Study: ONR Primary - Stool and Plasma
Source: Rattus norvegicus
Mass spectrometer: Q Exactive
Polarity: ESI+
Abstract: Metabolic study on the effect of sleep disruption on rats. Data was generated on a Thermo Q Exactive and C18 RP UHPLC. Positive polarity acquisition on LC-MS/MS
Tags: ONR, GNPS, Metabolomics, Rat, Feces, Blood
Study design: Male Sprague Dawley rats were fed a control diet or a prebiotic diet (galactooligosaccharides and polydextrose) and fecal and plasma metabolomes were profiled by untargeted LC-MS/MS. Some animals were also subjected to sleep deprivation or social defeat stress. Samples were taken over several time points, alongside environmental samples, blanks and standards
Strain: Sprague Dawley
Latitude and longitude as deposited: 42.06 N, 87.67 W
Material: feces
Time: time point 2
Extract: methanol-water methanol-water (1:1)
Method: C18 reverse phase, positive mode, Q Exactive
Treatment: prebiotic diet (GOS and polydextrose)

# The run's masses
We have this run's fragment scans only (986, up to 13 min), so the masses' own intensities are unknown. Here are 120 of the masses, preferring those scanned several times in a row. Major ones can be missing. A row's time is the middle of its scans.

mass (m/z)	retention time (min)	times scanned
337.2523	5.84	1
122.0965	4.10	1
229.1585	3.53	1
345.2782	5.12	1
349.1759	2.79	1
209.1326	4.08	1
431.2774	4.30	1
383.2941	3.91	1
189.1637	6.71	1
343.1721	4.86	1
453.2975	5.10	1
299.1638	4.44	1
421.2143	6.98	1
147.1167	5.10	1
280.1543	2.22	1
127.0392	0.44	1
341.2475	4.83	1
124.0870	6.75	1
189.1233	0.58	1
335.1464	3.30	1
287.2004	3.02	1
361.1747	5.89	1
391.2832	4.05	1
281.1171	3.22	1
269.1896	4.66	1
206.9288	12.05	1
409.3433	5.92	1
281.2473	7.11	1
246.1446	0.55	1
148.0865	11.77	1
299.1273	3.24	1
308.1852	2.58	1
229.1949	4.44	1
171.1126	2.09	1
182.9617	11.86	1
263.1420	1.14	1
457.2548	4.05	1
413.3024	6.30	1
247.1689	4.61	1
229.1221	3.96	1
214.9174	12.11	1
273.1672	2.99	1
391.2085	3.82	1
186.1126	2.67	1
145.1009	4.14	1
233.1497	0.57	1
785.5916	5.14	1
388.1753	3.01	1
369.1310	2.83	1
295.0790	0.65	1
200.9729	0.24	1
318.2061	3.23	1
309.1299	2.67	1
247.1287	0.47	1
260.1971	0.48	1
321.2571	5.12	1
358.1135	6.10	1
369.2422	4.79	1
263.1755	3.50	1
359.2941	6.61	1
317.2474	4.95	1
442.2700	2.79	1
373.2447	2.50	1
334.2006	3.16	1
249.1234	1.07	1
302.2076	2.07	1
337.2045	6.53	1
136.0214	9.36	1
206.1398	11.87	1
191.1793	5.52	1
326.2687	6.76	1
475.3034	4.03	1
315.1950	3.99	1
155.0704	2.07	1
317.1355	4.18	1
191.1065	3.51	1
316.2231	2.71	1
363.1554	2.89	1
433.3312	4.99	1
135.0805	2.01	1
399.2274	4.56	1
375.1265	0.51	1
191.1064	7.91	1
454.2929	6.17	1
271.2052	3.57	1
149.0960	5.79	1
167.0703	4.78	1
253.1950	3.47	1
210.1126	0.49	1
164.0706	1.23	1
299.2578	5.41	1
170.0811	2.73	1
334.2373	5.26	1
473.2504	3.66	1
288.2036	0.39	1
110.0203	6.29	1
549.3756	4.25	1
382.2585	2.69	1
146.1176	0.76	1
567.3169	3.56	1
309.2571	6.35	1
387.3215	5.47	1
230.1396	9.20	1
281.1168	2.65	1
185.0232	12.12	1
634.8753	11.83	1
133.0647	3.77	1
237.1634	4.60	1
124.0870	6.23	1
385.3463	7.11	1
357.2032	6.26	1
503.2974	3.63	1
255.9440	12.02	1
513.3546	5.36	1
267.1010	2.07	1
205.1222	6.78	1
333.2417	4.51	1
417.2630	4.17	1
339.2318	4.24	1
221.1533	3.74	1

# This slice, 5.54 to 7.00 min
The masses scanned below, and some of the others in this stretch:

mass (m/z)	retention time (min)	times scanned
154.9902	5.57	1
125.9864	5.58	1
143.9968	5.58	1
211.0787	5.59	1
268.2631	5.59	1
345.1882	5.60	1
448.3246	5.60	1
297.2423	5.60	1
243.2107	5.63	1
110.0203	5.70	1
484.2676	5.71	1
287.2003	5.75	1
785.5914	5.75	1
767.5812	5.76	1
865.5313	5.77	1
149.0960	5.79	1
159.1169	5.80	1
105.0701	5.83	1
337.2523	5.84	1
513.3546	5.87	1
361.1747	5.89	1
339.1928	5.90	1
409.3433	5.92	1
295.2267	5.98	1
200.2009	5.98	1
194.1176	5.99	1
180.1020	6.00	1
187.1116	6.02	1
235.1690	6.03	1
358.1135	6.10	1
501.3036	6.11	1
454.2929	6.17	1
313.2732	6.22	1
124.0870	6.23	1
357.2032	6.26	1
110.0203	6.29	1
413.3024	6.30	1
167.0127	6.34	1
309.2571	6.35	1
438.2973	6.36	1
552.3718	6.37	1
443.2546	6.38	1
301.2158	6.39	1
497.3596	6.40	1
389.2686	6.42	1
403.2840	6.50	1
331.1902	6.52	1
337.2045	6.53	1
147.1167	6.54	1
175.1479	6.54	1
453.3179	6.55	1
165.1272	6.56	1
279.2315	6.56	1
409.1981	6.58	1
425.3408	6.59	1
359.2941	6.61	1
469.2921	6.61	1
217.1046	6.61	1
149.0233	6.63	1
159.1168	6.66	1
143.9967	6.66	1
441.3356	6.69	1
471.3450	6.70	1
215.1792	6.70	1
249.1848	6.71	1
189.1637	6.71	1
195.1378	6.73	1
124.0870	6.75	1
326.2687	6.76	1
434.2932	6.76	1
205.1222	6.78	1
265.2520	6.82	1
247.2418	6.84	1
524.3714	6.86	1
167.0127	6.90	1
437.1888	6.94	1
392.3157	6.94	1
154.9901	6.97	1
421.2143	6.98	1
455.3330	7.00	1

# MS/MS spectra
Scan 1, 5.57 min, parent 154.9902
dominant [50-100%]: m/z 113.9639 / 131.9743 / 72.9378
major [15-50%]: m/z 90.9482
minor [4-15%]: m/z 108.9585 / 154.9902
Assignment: Likely inorganic or metal-containing ion.

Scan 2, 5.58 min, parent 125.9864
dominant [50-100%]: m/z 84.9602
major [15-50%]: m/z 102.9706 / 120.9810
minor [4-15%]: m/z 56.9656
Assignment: Reads as calcium adduct ion (CaC3H4NO2+).

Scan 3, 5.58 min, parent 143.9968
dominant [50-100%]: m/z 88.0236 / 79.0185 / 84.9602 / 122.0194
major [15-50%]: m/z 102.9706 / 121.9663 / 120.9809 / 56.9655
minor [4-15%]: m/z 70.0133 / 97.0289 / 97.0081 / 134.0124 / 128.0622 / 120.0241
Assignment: Low-mass fragments fit 97.0289 C5H5O2+, 79.0185 C5H3O+. No confident formula. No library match.

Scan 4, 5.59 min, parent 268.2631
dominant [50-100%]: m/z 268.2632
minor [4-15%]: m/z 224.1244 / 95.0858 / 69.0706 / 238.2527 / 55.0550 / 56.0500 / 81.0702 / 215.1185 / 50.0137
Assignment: Composition C17H34NO+; not identified further.
Peaks: 55.0550: C4H7+; 56.0500: C3H6N+; 69.0706: C5H9+; 81.0702: C6H9+; 95.0858: C7H11+; 238.2527: C16H32N+ (CH2O lost); 268.2632: C17H34NO+ precursor

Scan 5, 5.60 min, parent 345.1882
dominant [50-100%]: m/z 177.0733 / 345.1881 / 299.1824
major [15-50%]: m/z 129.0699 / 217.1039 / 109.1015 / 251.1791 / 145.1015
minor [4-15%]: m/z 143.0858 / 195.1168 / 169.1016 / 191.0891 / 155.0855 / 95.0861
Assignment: C21H29O2S+; most likely C21H28O2S as [M+H]+. No structure assigned.
Peaks: 95.0861: C7H11+; 109.1015: C8H13+; 129.0699: C10H9+; 143.0858: C11H11+; 145.1015: C11H13+; 155.0855: C12H11+; 169.1016: C13H13+; 177.0733: C11H13S+; 191.0891: C12H15S+; 195.1168: C15H15+; 217.1039: C14H17S+; 251.1791: C19H23+ (C2H6O2S lost); 299.1824: C20H27S+ (CH2O2 lost); 345.1881: C21H29O2S+ precursor

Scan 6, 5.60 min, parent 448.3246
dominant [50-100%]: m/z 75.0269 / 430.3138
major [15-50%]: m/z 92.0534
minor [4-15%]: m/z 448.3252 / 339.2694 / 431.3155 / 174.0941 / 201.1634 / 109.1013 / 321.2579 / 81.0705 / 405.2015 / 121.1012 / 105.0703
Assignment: Tentative composition C27H46NO2S+.
Peaks: 75.0269: C3H7S+; 81.0705: C6H9+; 92.0534: C3H10NS+; 105.0703: C8H9+; 109.1013: C8H13+; 121.1012: C9H13+; 174.0941: C8H16NOS+; 201.1634: C15H21+; 321.2579: C24H33+; 339.2694: C24H35O+; 430.3138: C27H44NOS+ (H2O lost); 448.3252: C27H46NO2S+ precursor

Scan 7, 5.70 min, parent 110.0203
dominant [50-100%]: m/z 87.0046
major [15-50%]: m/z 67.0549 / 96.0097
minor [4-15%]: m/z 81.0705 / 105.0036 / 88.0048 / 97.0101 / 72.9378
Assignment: Likely inorganic or metal-containing ion. This scan alone may not settle the call.

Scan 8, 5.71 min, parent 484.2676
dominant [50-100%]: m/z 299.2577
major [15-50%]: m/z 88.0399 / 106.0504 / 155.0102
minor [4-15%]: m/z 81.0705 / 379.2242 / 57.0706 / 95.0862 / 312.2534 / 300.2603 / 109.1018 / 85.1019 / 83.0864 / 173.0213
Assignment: A weak lead: LPS 15:0, C21H42NO9P, [M+H]+.
Peaks: 57.0706: C4H9+; 81.0705: C6H9+; 83.0864: C6H11+; 85.1019: C6H13+; 88.0399: C3H6NO2+; 95.0862: C7H11+; 106.0504: C3H8NO3+; 109.1018: C8H13+; 155.0102: C3H8O5P+; 173.0213: C3H10O6P+; 299.2577: C18H35O3+; 312.2534: C18H34NO3+; 379.2242: C18H36O6P+

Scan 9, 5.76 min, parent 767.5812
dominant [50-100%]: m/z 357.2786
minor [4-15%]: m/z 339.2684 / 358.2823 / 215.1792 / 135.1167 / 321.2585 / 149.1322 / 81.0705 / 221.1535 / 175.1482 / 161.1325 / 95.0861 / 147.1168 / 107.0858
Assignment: Tentatively CC(CCC(=O)OC1CCC2(C)C(CCC3C2CC(O)C2(C)C(C(C)CCC(=O)O)CCC32)C1)C1CCC2C3CCC4CC(O)CCC4(C)C3CC(O)C12C or a related isomer (C48H78O7, [M+H]+). Likely class: Steroids and steroid derivatives.
Peaks: 81.0705: C6H9+; 95.0861: C7H11+; 107.0858: C8H11+; 135.1167: C10H15+; 147.1168: C11H15+; 149.1322: C11H17+; 161.1325: C12H17+; 175.1482: C13H19+; 215.1792: C16H23+; 221.1535: C14H21O2+; 321.2585: C24H33+; 339.2684: C24H35O+; 357.2786: C24H37O2+

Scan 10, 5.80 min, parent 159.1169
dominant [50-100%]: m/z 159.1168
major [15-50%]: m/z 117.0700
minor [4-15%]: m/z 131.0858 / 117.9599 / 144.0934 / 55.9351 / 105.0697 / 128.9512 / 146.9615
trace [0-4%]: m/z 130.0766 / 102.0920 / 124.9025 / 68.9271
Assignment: Tentative composition C12H15+.
Peaks: 105.0697: C8H9+ (C4H6 lost); 117.0700: C9H9+ (C3H6 lost); 131.0858: C10H11+ (C2H4 lost); 144.0934: C11H12+•; 159.1168: C12H15+ precursor

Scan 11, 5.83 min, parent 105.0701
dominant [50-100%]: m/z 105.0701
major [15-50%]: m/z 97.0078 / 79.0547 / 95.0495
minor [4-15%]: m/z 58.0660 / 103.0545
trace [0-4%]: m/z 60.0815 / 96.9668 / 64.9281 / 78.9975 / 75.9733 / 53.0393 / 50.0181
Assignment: Composition C8H9+; not identified further.

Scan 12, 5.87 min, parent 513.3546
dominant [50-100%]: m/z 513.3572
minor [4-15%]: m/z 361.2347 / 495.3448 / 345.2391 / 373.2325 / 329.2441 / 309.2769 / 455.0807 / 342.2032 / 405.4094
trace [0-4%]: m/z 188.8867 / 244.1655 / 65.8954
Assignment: Tentative composition C30H50NaO5+.

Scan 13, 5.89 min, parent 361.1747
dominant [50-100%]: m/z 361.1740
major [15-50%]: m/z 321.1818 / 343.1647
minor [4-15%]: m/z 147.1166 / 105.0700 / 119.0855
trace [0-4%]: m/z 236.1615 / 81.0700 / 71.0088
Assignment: Losses from the precursor: H2O to 343.1647. Candidate ion formulas, none certain: C19H25N2O5+, score 0.81; C15H31NaO6P+, score 0.16. Top candidate: [M+H]+ of C19H24N2O5. Under C19H25N2O5+: fragment formulas: 343.1647 C19H23N2O4+, 147.1166 C11H15+, 119.0855 C9H11+, 105.0700 C8H9+, 81.0700 C6H9+. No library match.

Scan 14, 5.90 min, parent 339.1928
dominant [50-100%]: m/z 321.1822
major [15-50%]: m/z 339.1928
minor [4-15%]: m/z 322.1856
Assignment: Tentative composition C20H28NaO3+.
Peaks: 321.1822: C20H26NaO2+ (H2O lost); 339.1928: C20H28NaO3+ precursor

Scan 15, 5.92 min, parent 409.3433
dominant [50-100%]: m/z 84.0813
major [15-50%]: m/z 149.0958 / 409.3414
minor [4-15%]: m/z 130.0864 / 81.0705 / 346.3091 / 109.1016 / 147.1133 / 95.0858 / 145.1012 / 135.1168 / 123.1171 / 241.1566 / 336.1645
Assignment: A weak lead: FA 18:2 amide of lysine, C24H44N2O3, [M+H]+.
Peaks: 81.0705: C6H9+; 84.0813: C5H10N+; 95.0858: C7H11+; 109.1016: C8H13+; 123.1171: C9H15+; 130.0864: C6H12NO2+; 135.1168: C10H15+; 145.1012: C11H13+; 147.1133: C6H15N2O2+; 149.0958: C10H13O+; 409.3414: C24H45N2O3+ precursor

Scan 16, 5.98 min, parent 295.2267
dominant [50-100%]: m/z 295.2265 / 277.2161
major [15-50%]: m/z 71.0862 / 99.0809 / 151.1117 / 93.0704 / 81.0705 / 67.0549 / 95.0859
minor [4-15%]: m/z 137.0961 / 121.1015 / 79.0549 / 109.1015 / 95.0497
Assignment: C18H31O3+; most likely C18H30O3 as [M+H]+. No structure assigned.
Peaks: 67.0549: C5H7+; 71.0862: C5H11+; 79.0549: C6H7+; 81.0705: C6H9+; 93.0704: C7H9+; 95.0497: C6H7O+; 95.0859: C7H11+; 99.0809: C6H11O+; 109.1015: C8H13+; 121.1015: C9H13+; 137.0961: C9H13O+; 151.1117: C10H15O+; 277.2161: C18H29O2+ (H2O lost); 295.2265: C18H31O3+ precursor

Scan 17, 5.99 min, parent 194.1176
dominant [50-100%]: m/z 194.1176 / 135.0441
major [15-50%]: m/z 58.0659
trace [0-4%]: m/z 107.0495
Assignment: [M]+ of C11H16NO2; best candidate, uncertain: (4-carboxyphenyl)methyl-trimethylazanium, C[N+](C)(C)Cc1ccc(C(=O)O)cc1.
Candidates for C11H16NO2 [M]+, with the chance of each: (4-carboxyphenyl)methyl-trimethylazanium, C[N+](C)(C)Cc1ccc(C(=O)O)cc1: 0.58; (3-carboxyphenyl)methyl-trimethylazanium, C[N+](C)(C)Cc1cccc(C(=O)O)c1: 0.06; not listed: 0.36
Peaks: 58.0659: C3H8N+; 107.0495: C7H7O+ (C4H9NO lost); 135.0441: C8H7O2+ (C3H9N lost); 194.1176: C11H16NO2+ precursor

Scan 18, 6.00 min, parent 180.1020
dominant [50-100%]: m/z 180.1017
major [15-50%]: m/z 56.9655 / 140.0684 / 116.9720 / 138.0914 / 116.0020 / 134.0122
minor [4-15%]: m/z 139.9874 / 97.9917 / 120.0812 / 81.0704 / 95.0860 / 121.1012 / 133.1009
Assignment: Tentative composition C10H14NO2+. Some main peaks are unassigned, so the spectrum may be mixed.

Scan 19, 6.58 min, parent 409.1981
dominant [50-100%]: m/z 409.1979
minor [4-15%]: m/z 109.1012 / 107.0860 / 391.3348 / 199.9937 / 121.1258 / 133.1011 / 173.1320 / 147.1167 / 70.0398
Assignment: Tentative composition C23H30NaO5+. This scan alone may not settle the call.
Peaks: 107.0860: C8H11+; 109.1012: C8H13+; 133.1011: C10H13+; 147.1167: C11H15+; 173.1320: C13H17+; 409.1979: C23H30NaO5+ precursor

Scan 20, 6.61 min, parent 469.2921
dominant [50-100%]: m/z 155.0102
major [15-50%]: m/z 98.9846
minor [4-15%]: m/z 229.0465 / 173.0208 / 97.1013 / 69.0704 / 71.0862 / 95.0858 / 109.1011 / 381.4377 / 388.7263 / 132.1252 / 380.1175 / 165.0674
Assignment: Probably LPG O-16:1, C22H45O8P, as [M+H]+.
Peaks: 69.0704: C5H9+; 71.0862: C5H11+; 95.0858: C7H11+; 97.1013: C7H13+; 98.9846: H4O4P+; 109.1011: C8H13+; 155.0102: C3H8O5P+; 165.0674: C6H14O3P+; 173.0208: C3H10O6P+; 229.0465: C6H14O7P+

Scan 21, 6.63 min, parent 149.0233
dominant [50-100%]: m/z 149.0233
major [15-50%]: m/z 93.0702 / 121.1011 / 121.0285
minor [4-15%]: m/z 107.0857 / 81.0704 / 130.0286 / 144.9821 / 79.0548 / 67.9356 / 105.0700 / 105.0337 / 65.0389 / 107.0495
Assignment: Tentative composition C8H5O3+.

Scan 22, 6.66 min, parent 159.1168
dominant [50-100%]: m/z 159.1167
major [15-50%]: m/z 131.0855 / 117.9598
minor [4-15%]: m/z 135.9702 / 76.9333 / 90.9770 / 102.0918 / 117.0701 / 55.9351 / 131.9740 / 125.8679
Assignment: Composition C12H15+; not identified further. This scan alone may not settle the call.

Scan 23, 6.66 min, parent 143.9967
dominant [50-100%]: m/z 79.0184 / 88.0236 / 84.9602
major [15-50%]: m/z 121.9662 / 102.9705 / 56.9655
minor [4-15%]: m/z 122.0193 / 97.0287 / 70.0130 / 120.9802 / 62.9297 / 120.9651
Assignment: Low-mass fragments fit 97.0287 C5H5O2+, 79.0184 C5H3O+. No confident formula. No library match.

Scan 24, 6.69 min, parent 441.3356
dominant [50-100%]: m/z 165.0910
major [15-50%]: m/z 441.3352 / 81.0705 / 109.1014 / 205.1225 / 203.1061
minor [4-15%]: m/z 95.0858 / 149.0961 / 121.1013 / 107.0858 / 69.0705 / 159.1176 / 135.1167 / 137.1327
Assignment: Tentatively 13'-hydroxy-alpha-tocotrienol, CC(=CCCC(C)=CCCC(C)=CCCC1(C)CCc2c(C)c(O)c(C)c(C)c2O1)CO or a related isomer (C29H44O3, [M+H]+). Likely class: Prenol lipids.
Candidates for C29H44O3 [M+H]+, with the chance of each: 13'-hydroxy-alpha-tocotrienol, CC(=CCCC(C)=CCCC(C)=CCCC1(C)CCc2c(C)c(O)c(C)c(C)c2O1)CO: 0.34; Vatiquinone, CC(C)=CCCC(C)=CCCC(C)=CCCC(C)(O)CCC1=C(C)C(=O)C(C)=C(C)C1=O: 0.06; not listed: 0.60
Peaks: 69.0705: C5H9+; 81.0705: C6H9+; 95.0858: C7H11+; 107.0858: C8H11+; 109.1014: C8H13+; 121.1013: C9H13+; 135.1167: C10H15+; 137.1327: C10H17+; 149.0961: C10H13O+; 159.1176: C12H15+; 165.0910: C10H13O2+; 203.1061: C13H15O2+; 205.1225: C13H17O2+; 441.3352: C29H45O3+ precursor

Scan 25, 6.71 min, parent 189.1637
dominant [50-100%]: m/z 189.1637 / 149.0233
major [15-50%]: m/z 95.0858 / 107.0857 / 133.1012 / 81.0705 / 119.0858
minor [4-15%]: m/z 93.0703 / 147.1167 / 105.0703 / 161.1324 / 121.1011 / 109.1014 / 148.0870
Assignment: Composition C14H21+; not identified further.
Peaks: 81.0705: C6H9+; 93.0703: C7H9+ (C7H12 lost); 95.0858: C7H11+ (C7H10 lost); 105.0703: C8H9+ (C6H12 lost); 107.0857: C8H11+ (C6H10 lost); 109.1014: C8H13+ (C6H8 lost); 119.0858: C9H11+ (C5H10 lost); 121.1011: C9H13+ (C5H8 lost); 133.1012: C10H13+ (C4H8 lost); 147.1167: C11H15+ (C3H6 lost); 161.1324: C12H17+ (C2H4 lost); 189.1637: C14H21+ precursor

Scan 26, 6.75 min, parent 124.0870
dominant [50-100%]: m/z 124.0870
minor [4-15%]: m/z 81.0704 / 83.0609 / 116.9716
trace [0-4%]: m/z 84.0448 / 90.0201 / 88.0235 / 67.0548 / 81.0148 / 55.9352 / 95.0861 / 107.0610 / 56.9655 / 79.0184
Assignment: Composition C6H10N3+; not identified further. This scan alone may not settle the call.

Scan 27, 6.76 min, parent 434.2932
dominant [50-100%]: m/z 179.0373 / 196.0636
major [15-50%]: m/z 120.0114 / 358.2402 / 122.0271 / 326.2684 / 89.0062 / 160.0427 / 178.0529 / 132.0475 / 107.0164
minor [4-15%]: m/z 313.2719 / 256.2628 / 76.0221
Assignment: Tentatively CCCCCCCCCCCCCCCC(=O)NC(CSCC(O)CO)C(=O)O or a related isomer (C22H43NO5S, [M+H]+).
Peaks: 76.0221: C2H6NS+; 89.0062: C3H5OS+; 107.0164: C3H7O2S+; 120.0114: C3H6NO2S+; 122.0271: C3H8NO2S+; 132.0475: C5H10NOS+; 160.0427: C6H10NO2S+; 178.0529: C6H12NO3S+; 179.0373: C6H11O4S+; 196.0636: C6H14NO4S+; 256.2628: C16H34NO+; 326.2684: C19H36NO3+; 358.2402: C19H36NO3S+ (C3H8O2 lost)

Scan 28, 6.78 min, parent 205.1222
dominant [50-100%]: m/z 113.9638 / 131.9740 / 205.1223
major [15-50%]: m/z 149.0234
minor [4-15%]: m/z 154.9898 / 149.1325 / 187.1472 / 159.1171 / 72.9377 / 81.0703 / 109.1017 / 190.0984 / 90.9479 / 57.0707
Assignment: Likely inorganic or metal-containing ion.

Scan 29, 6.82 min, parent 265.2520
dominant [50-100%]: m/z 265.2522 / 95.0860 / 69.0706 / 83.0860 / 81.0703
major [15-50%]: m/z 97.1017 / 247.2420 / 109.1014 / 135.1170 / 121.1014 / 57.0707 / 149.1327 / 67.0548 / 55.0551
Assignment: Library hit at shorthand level: FA 18:1 | C18H34O2 | [M+H-H2O]+.
Peaks: 55.0551: C4H7+; 57.0707: C4H9+; 67.0548: C5H7+; 69.0706: C5H9+; 81.0703: C6H9+; 83.0860: C6H11+; 95.0860: C7H11+; 97.1017: C7H13+; 109.1014: C8H13+; 121.1014: C9H13+; 135.1170: C10H15+; 149.1327: C11H17+; 247.2420: C18H31+ (H2O lost); 265.2522: C18H33O+ precursor

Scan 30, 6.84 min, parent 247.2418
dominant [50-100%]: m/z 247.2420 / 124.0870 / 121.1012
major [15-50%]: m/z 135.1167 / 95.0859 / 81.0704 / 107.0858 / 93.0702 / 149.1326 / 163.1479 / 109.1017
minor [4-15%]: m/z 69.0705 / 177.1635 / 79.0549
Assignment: Appears at about the same time as scan 29, and the two masses fit one molecule, C18H34O2, as [M+H-H2O]+ there and [M+H-2H2O]+ here. The ion is then C18H31+.
Peaks: 69.0705: C5H9+; 79.0549: C6H7+; 81.0704: C6H9+; 93.0702: C7H9+; 95.0859: C7H11+; 107.0858: C8H11+; 109.1017: C8H13+; 121.1012: C9H13+; 135.1167: C10H15+; 149.1326: C11H17+ (C7H14 lost); 163.1479: C12H19+ (C6H12 lost); 177.1635: C13H21+ (C5H10 lost); 247.2420: C18H31+ precursor

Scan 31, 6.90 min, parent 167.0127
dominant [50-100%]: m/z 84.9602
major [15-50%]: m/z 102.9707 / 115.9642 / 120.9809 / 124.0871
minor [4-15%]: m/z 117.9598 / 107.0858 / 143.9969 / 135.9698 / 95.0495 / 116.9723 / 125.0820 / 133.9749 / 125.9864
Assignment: Likely inorganic or metal-containing ion.

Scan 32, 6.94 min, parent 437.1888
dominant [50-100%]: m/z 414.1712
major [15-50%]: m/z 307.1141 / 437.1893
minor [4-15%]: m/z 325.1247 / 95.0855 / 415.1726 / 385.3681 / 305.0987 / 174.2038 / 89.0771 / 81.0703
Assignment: Low-mass fragments fit 95.0855 C7H11+, 81.0703 C6H9+. No confident formula. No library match.

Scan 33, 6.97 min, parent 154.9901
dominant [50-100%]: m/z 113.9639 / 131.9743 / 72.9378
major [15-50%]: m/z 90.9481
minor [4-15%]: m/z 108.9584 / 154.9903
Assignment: Likely inorganic or metal-containing ion.

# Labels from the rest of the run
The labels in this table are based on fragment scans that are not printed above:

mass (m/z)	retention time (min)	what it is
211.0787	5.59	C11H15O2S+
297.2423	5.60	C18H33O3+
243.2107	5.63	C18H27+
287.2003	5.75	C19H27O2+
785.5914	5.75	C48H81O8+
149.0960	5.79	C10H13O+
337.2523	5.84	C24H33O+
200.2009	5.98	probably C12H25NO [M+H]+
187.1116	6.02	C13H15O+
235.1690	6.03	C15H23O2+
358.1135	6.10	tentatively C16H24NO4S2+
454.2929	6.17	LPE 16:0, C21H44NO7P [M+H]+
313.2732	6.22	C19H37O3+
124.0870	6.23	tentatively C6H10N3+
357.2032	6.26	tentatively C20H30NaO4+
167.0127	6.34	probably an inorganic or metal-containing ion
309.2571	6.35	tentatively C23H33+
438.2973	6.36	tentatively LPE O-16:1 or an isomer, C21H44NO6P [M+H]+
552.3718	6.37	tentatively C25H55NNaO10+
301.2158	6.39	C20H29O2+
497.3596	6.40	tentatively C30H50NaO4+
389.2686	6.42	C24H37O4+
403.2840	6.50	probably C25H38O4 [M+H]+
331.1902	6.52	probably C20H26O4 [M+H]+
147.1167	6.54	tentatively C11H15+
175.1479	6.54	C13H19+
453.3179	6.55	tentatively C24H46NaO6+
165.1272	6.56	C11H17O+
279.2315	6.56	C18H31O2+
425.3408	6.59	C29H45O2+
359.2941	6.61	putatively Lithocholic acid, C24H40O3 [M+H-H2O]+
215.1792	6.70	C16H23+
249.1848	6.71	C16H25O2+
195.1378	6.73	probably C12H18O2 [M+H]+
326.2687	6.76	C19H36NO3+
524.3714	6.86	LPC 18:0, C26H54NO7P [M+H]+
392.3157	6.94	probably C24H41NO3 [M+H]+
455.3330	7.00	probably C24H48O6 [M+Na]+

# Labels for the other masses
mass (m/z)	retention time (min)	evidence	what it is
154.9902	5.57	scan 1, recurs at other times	probably an inorganic or metal-containing ion (perhaps background, or a peak's tail)
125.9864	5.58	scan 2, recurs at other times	probably a calcium adduct ion (perhaps background, or a peak's tail)
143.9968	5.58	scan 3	unassigned
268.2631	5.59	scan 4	C17H34NO+
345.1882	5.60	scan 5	probably C21H28O2S [M+H]+
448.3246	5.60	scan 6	tentatively C27H46NO2S+
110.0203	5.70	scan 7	probably an inorganic or metal-containing ion
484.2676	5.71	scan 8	tentatively LPS 15:0, C21H42NO9P [M+H]+
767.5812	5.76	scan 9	tentatively CC(CCC(=O)OC1CCC2(C)C(CCC3C2CC(O)C2(C)C(C(C)CCC(=O)O)CCC32)C1)C1CCC2C3CCC4CC(O)CCC4(C)C3CC(O)C12C or an isomer, C48H78O7 [M+H]+
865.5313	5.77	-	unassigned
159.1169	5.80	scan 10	tentatively C12H15+
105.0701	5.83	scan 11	probably C8H9+
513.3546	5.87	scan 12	tentatively C30H50NaO5+
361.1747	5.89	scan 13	unassigned
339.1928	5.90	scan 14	tentatively C20H28NaO3+
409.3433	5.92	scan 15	tentatively FA 18:2 amide of lysine, C24H44N2O3 [M+H]+
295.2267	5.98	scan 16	probably C18H30O3 [M+H]+
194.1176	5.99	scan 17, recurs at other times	tentatively (4-carboxyphenyl)methyl-trimethylazanium, C11H16NO2 [M]+, usually a lab contaminant (perhaps background, or a peak's tail)
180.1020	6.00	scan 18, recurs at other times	tentatively C10H14NO2+ (the spectrum may be mixed) (perhaps background, or a peak's tail)
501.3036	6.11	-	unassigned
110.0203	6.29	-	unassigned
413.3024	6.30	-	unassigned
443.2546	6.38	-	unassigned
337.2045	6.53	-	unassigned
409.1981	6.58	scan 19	tentatively C23H30NaO5+
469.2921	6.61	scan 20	likely LPG O-16:1, C22H45O8P [M+H]+
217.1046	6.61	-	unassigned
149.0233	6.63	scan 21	tentatively C8H5O3+
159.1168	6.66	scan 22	probably C12H15+
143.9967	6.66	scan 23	unassigned
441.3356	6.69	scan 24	tentatively 13'-hydroxy-alpha-tocotrienol or an isomer, C29H44O3 [M+H]+
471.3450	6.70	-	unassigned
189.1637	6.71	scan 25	C14H21+
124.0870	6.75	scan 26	probably C6H10N3+
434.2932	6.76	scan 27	tentatively CCCCCCCCCCCCCCCC(=O)NC(CSCC(O)CO)C(=O)O or an isomer, C22H43NO5S [M+H]+
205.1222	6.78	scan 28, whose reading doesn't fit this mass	unassigned
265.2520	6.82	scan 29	putatively FA 18:1, C18H34O2 [M+H-H2O]+
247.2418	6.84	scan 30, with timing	probably [M+H-2H2O]+ of the molecule that gives 265.2520 (putatively FA 18:1)
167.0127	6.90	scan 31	probably an inorganic or metal-containing ion
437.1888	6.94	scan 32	unassigned
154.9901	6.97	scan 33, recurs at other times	probably an inorganic or metal-containing ion (perhaps background, or a peak's tail)
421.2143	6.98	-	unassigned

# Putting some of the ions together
- At 6.82 min, 2 masses probably come from one molecule, putatively FA 18:1 (C18H34O2): 265.2520 [M+H-H2O]+ and 247.2418 [M+H-2H2O]+.